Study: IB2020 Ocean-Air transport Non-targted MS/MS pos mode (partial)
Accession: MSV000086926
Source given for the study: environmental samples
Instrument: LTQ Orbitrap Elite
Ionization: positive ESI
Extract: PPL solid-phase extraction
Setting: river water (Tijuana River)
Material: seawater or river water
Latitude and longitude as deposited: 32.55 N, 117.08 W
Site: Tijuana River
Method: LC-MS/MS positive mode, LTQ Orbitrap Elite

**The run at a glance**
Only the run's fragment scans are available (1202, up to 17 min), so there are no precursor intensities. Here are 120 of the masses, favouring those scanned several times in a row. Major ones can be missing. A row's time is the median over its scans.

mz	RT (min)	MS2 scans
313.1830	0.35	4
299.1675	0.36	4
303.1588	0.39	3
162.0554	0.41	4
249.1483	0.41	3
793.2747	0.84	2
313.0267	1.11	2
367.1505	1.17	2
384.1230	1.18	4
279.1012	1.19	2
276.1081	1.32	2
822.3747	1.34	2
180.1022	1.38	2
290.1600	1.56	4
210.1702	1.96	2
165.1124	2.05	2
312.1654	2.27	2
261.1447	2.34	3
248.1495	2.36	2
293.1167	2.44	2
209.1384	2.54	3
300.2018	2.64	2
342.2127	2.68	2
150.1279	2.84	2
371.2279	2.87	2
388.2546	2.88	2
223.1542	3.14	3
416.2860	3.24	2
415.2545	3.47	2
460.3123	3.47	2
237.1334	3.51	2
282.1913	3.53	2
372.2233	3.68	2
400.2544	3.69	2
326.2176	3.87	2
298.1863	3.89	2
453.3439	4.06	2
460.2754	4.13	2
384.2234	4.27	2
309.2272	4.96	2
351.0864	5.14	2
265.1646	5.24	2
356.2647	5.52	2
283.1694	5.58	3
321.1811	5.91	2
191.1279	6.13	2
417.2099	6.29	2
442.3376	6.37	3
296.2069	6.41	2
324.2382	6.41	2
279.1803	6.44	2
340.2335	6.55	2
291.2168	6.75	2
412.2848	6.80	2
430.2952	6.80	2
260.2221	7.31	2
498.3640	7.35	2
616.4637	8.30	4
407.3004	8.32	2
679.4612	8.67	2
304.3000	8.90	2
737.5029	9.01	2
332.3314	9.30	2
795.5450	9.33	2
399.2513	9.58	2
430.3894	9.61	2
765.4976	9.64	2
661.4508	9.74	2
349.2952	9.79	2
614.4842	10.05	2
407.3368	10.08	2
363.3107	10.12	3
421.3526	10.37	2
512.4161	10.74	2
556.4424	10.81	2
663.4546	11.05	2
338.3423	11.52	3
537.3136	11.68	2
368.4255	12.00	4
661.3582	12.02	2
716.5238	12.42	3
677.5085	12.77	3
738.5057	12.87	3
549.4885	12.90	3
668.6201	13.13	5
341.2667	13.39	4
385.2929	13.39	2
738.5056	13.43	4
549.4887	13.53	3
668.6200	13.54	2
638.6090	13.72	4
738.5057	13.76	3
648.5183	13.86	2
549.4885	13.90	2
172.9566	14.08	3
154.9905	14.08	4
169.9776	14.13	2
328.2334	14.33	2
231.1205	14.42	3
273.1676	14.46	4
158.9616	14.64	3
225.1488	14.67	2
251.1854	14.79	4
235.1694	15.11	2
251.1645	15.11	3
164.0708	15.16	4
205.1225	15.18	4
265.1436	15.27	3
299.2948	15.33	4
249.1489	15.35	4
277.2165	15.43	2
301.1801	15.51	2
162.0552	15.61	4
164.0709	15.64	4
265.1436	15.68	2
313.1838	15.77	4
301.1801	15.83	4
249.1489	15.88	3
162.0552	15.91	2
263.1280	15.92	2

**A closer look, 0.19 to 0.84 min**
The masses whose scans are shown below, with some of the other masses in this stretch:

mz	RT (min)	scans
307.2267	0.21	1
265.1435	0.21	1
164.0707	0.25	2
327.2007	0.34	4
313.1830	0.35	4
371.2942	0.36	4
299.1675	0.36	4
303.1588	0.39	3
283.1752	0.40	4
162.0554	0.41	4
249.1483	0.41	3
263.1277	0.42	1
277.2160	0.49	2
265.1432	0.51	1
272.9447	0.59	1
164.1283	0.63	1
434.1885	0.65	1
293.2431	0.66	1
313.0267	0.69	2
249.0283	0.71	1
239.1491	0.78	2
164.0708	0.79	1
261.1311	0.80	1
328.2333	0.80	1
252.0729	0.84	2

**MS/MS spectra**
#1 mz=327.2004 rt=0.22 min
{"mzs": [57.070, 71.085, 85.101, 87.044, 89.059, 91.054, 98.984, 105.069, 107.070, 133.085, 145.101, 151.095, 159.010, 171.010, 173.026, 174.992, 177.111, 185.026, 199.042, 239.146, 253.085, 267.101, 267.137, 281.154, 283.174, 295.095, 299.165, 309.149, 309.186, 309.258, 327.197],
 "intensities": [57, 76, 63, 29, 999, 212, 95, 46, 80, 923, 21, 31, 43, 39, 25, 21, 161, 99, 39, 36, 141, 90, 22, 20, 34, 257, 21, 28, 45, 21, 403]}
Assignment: Likely heptaethylene glycol, OCCOCCOCCOCCOCCOCCOCCO or a close isomer (C14H30O8, [M+H]+).
Assigned peaks:
327.197 = C14H31O8+ precursor
177.111 = C8H17O4+
133.085 = C6H13O3+
107.070 = C4H11O3+
105.069 = C8H9+
91.054 = C7H7+
89.059 = C4H9O2+
85.101 = C6H13+
71.085 = C5H11+
57.070 = C4H9+
Chance of each structure for C14H30O8 [M+H]+:
heptaethylene glycol, OCCOCCOCCOCCOCCOCCOCCO, p=0.44
other, p=0.56

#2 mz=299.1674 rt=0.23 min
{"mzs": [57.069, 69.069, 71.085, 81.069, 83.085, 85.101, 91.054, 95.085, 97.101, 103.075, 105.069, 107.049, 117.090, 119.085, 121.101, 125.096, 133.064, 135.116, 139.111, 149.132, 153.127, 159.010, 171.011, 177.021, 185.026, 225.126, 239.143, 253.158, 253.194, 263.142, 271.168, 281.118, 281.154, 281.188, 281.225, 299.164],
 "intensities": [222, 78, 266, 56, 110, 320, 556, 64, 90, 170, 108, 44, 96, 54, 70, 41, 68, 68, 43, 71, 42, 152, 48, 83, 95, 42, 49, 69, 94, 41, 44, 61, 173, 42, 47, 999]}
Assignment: Ranked ion formulas (unconfirmed): C16H27O3S+ 0.83. Assuming C16H27O3S+: fragments: 185.026 C8H9O3S+, 171.011 C7H7O3S+, 159.010 C6H7O3S+, 153.127 C10H17O+, 149.132 C11H17+, 139.111 C9H15O+, 135.116 C10H15+, 133.064 C9H9O+, 125.096 C8H13O+, 121.101 C9H13+, 119.085 C9H11+, 117.090 C6H13O2+, 107.049 C7H7O+, 105.069 C8H9+, 103.075 C5H11O2+, 97.101 C7H13+, 95.085 C7H11+, 91.054 C7H7+, 85.101 C6H13+, 83.085 C6H11+, 81.069 C6H9+, 71.085 C5H11+, 69.069 C5H9+, 57.069 C4H9+. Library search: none.

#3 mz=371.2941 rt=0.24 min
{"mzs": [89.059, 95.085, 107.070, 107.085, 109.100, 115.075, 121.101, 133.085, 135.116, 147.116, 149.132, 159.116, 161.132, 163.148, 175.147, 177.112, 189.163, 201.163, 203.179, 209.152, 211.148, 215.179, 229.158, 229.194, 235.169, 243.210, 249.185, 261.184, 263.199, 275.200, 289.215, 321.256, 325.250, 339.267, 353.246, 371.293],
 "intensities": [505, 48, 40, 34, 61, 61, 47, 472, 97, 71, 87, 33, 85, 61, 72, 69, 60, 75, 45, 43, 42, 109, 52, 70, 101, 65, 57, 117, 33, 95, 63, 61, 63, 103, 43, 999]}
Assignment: Likely Methyl Deoxycholate, COC(=O)CCC(C)C1CCC2C3CCC4CC(O)CCC4(C)C3CC(O)C12C or a close isomer (C25H42O4, [M+H-2H2O]+).
Assigned peaks:
371.293 = C25H39O2+ precursor
339.267 = C24H35O+ (loss of CH4O)
325.250 = C23H33O+ (loss of C2H6O)
321.256 = C24H33+
289.215 = C19H29O2+ (loss of C6H10)
275.200 = C18H27O2+ (loss of C7H12)
263.199 = C17H27O2+
261.184 = C17H25O2+
249.185 = C16H25O2+
243.210 = C18H27+
235.169 = C15H23O2+
229.194 = C17H25+
229.158 = C16H21O+
215.179 = C16H23+
211.148 = C16H19+
209.152 = C13H21O2+
203.179 = C15H23+
201.163 = C15H21+
189.163 = C14H21+
175.147 = C13H19+
163.148 = C12H19+
161.132 = C12H17+
159.116 = C12H15+
149.132 = C11H17+
147.116 = C11H15+
135.116 = C10H15+
121.101 = C9H13+
115.075 = C6H11O2+
109.100 = C8H13+
107.085 = C8H11+
95.085 = C7H11+
Chance of each structure for C25H42O4 [M+H-2H2O]+:
Methyl Deoxycholate, COC(=O)CCC(C)C1CCC2C3CCC4CC(O)CCC4(C)C3CC(O)C12C, p=0.12
COC(=O)CCC(C)C1CCC2C3C(O)CC4CC(O)CCC4(C)C3CCC12C, p=0.04
other, p=0.84

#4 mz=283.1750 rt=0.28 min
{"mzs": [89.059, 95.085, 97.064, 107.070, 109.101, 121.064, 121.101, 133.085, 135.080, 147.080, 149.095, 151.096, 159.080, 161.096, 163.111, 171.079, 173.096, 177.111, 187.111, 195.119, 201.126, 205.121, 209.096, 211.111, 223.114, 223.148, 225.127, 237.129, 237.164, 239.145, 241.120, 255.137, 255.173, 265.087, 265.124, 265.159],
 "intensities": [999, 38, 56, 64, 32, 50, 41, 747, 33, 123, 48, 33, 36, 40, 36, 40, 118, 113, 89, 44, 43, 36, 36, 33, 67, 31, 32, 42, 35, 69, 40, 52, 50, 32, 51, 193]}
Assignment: Ranked ion formulas (unconfirmed): C12H27O7+ 0.57. If right, neutral C12H26O7, [M+H]+. Assuming C12H27O7+: assigned product ions: 177.111 C8H17O4+, 149.095 C10H13O+, 147.080 C10H11O+, 133.085 C6H13O3+, 121.101 C9H13+, 121.064 C8H9O+, 107.070 C4H11O3+, 97.064 C6H9O+, 89.059 C4H9O2+. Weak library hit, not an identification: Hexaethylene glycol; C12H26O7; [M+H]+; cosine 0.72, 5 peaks.

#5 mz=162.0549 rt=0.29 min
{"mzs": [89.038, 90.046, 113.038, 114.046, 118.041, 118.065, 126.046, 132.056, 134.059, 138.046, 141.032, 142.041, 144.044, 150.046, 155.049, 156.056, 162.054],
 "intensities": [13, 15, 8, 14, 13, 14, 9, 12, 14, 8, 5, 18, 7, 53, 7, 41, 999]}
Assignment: Composition C9H8NO2+; not identified further.

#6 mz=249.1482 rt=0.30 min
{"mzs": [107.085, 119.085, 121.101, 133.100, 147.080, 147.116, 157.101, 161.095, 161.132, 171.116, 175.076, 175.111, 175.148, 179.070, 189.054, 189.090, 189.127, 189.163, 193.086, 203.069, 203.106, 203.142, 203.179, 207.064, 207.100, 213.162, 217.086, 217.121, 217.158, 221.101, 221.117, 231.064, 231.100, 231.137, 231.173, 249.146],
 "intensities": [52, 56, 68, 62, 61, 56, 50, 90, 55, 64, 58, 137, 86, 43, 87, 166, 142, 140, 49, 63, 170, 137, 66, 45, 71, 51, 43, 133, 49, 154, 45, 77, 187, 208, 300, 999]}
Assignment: Mass differences fit H2O to 231.137, CH2O2 to 203.142, C2H6O to 203.106, C2H4O2 to 189.127. Small ions: 171.116 C13H15+, 161.132 C12H17+, 157.101 C12H13+, 147.116 C11H15+, 133.100 C10H13+, 121.101 C9H13+, 119.085 C9H11+, 107.085 C8H11+. No confident formula. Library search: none.

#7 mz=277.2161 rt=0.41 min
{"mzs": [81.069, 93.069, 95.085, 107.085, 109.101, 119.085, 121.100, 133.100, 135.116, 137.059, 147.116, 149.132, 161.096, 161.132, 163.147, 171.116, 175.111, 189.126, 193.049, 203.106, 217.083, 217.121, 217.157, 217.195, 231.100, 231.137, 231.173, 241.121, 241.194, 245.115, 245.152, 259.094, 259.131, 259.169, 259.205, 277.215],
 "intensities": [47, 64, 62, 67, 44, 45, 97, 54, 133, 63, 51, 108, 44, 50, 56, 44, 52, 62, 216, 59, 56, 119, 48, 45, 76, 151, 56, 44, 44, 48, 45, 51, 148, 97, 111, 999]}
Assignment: Composition C18H29O2+; not identified further.
Assigned peaks:
277.215 = C18H29O2+ precursor
259.205 = C18H27O+ (loss of H2O)
241.194 = C18H25+ (loss of 2 H2O)
231.173 = C16H23O+ (loss of C2H6O)
217.195 = C16H25+ (loss of C2H4O2)
217.157 = C15H21O+ (loss of C3H8O)
189.126 = C13H17O+ (loss of C5H12O)
175.111 = C12H15O+
163.147 = C12H19+
161.132 = C12H17+
161.096 = C11H13O+
149.132 = C11H17+
147.116 = C11H15+
137.059 = C8H9O2+
135.116 = C10H15+
133.100 = C10H13+
121.100 = C9H13+
119.085 = C9H11+
109.101 = C8H13+
107.085 = C8H11+
95.085 = C7H11+
93.069 = C7H9+
81.069 = C6H9+

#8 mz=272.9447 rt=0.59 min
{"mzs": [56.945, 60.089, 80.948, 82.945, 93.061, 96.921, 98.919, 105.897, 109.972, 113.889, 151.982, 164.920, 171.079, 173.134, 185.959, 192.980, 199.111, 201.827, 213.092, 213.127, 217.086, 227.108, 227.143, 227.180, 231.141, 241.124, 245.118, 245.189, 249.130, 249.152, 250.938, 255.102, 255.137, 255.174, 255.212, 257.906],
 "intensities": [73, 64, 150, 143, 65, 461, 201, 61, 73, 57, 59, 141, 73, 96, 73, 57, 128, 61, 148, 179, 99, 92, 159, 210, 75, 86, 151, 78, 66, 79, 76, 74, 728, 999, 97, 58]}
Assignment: Likely inorganic or metal-containing ion. This scan alone may not settle the call.

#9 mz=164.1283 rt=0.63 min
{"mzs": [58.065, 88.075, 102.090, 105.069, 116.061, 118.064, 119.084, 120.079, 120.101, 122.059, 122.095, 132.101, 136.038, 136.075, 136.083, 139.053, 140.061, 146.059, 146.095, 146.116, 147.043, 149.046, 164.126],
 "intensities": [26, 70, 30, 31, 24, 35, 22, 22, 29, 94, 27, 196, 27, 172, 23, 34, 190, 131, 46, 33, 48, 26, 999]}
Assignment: [M]+ of C7H18NO3; best candidate, uncertain: tris(2-hydroxyethyl)-methylazanium, C[N+](CCO)(CCO)CCO.

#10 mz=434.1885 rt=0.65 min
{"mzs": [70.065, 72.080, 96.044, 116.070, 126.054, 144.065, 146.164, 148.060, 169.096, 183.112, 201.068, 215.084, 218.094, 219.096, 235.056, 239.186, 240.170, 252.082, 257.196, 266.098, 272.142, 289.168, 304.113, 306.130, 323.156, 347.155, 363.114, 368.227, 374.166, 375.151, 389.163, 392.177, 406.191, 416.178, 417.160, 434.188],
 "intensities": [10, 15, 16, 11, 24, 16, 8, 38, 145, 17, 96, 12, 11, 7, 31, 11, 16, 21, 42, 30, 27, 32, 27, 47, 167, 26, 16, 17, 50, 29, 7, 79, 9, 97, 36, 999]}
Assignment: Mass differences fit NH3 to 417.160, C2H2O to 392.177, C2H4O2 to 374.166. Small ions: 169.096 C8H13N2O2+, 148.060 C5H10NO4+, 144.065 C6H10NO3+, 126.054 C6H8NO2+, 116.070 C5H10NO2+, 96.044 C5H6NO+, 72.080 C4H10N+, 70.065 C4H8N+. No confident formula. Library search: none.

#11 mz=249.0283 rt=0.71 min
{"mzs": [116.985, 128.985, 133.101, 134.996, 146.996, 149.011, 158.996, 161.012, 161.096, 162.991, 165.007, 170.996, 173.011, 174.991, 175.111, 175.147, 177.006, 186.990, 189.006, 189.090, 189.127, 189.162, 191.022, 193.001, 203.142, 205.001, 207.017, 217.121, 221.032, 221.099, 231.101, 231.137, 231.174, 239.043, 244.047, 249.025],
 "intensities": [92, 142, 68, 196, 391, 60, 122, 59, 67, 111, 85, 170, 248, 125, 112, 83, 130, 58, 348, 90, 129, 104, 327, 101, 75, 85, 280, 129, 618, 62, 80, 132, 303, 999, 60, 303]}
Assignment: Mass differences fit CO to 221.032, C2H2O to 207.017, C2H4O2 to 189.006. No confident formula. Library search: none.

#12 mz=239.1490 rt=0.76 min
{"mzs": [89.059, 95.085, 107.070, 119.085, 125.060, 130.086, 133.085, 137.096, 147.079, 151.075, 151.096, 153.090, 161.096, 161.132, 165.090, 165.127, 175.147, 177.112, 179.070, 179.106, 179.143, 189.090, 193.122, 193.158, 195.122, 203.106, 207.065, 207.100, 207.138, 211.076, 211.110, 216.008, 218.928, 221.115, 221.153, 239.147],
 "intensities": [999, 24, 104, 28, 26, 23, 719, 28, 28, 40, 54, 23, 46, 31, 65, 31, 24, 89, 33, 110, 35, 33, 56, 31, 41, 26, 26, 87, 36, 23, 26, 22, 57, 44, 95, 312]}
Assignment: Likely pentaethylene glycol, OCCOCCOCCOCCOCCO or a close isomer (C10H22O6, [M+H]+).
Assigned peaks:
239.147 = C10H23O6+ precursor
195.122 = C8H19O5+ (loss of C2H4O)
177.112 = C8H17O4+ (loss of C2H6O2)
151.096 = C6H15O4+ (loss of C4H8O2)
133.085 = C6H13O3+
107.070 = C4H11O3+
89.059 = C4H9O2+
Chance of each structure for C10H22O6 [M+H]+:
pentaethylene glycol, OCCOCCOCCOCCOCCO, p=0.48
other, p=0.52

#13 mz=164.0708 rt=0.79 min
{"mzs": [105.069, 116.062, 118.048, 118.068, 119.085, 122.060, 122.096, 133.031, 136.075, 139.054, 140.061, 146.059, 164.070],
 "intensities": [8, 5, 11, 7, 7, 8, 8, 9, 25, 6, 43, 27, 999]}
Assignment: Ion formula probably C9H10NO2+.

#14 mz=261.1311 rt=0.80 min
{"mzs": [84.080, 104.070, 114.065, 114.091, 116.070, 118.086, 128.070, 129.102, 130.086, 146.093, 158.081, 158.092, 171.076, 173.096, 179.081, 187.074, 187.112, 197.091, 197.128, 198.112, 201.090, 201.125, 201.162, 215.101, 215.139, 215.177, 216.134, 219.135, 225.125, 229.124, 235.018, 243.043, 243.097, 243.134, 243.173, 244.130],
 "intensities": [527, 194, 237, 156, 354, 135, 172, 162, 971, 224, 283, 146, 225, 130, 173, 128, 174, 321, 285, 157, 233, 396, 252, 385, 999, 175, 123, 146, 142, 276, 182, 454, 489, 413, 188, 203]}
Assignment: Small ions: 130.086 C6H12NO2+, 129.102 C6H13N2O+, 128.070 C6H10NO2+, 118.086 C5H12NO2+, 116.070 C5H10NO2+, 114.065 C4H8N3O+, 104.070 C4H10NO2+, 84.080 C5H10N+. Commonly read as 84.080 (lysine or pipecolate immonium), though other structures fit. No confident formula. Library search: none.

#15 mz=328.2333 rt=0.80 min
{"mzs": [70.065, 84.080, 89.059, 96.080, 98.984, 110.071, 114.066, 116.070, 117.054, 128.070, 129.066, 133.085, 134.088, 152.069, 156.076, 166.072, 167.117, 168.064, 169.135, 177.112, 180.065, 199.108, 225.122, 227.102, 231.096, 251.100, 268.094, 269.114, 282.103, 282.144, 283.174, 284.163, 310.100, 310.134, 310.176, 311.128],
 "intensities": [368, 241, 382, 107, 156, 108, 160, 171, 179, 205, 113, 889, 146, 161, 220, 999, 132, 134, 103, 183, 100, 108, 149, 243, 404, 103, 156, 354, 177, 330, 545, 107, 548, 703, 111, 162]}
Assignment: Ion formula probably C14H34NO7+. This scan alone may not settle the call.

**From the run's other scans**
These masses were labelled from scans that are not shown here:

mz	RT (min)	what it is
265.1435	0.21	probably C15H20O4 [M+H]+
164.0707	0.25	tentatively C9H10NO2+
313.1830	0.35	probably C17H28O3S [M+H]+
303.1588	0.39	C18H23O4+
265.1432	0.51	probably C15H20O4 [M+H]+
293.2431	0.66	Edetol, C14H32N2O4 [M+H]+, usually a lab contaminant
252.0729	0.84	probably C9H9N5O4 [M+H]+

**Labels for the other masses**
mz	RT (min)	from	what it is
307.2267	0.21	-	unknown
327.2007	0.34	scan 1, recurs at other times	likely heptaethylene glycol or an isomer, C14H30O8 [M+H]+, usually a lab contaminant (perhaps background, or a peak's tail)
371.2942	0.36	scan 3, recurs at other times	likely Methyl Deoxycholate or an isomer, C25H42O4 [M+H-2H2O]+ (perhaps background, or a peak's tail)
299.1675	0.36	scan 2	unknown
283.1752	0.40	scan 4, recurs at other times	unknown (perhaps background, or a peak's tail)
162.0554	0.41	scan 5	probably C9H8NO2+
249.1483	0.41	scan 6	unknown
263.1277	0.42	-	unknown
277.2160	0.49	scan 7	C18H29O2+
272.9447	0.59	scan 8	probably an inorganic or metal-containing ion
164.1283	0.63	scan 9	tentatively tris(2-hydroxyethyl)-methylazanium, C7H18NO3 [M]+, usually a lab contaminant
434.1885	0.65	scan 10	unknown
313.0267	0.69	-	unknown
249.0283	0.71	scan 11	unknown
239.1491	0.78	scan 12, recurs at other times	likely pentaethylene glycol or an isomer, C10H22O6 [M+H]+, usually a lab contaminant (perhaps background, or a peak's tail)
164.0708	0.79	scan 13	tentatively C9H10NO2+
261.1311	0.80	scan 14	unknown
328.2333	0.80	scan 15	tentatively C14H34NO7+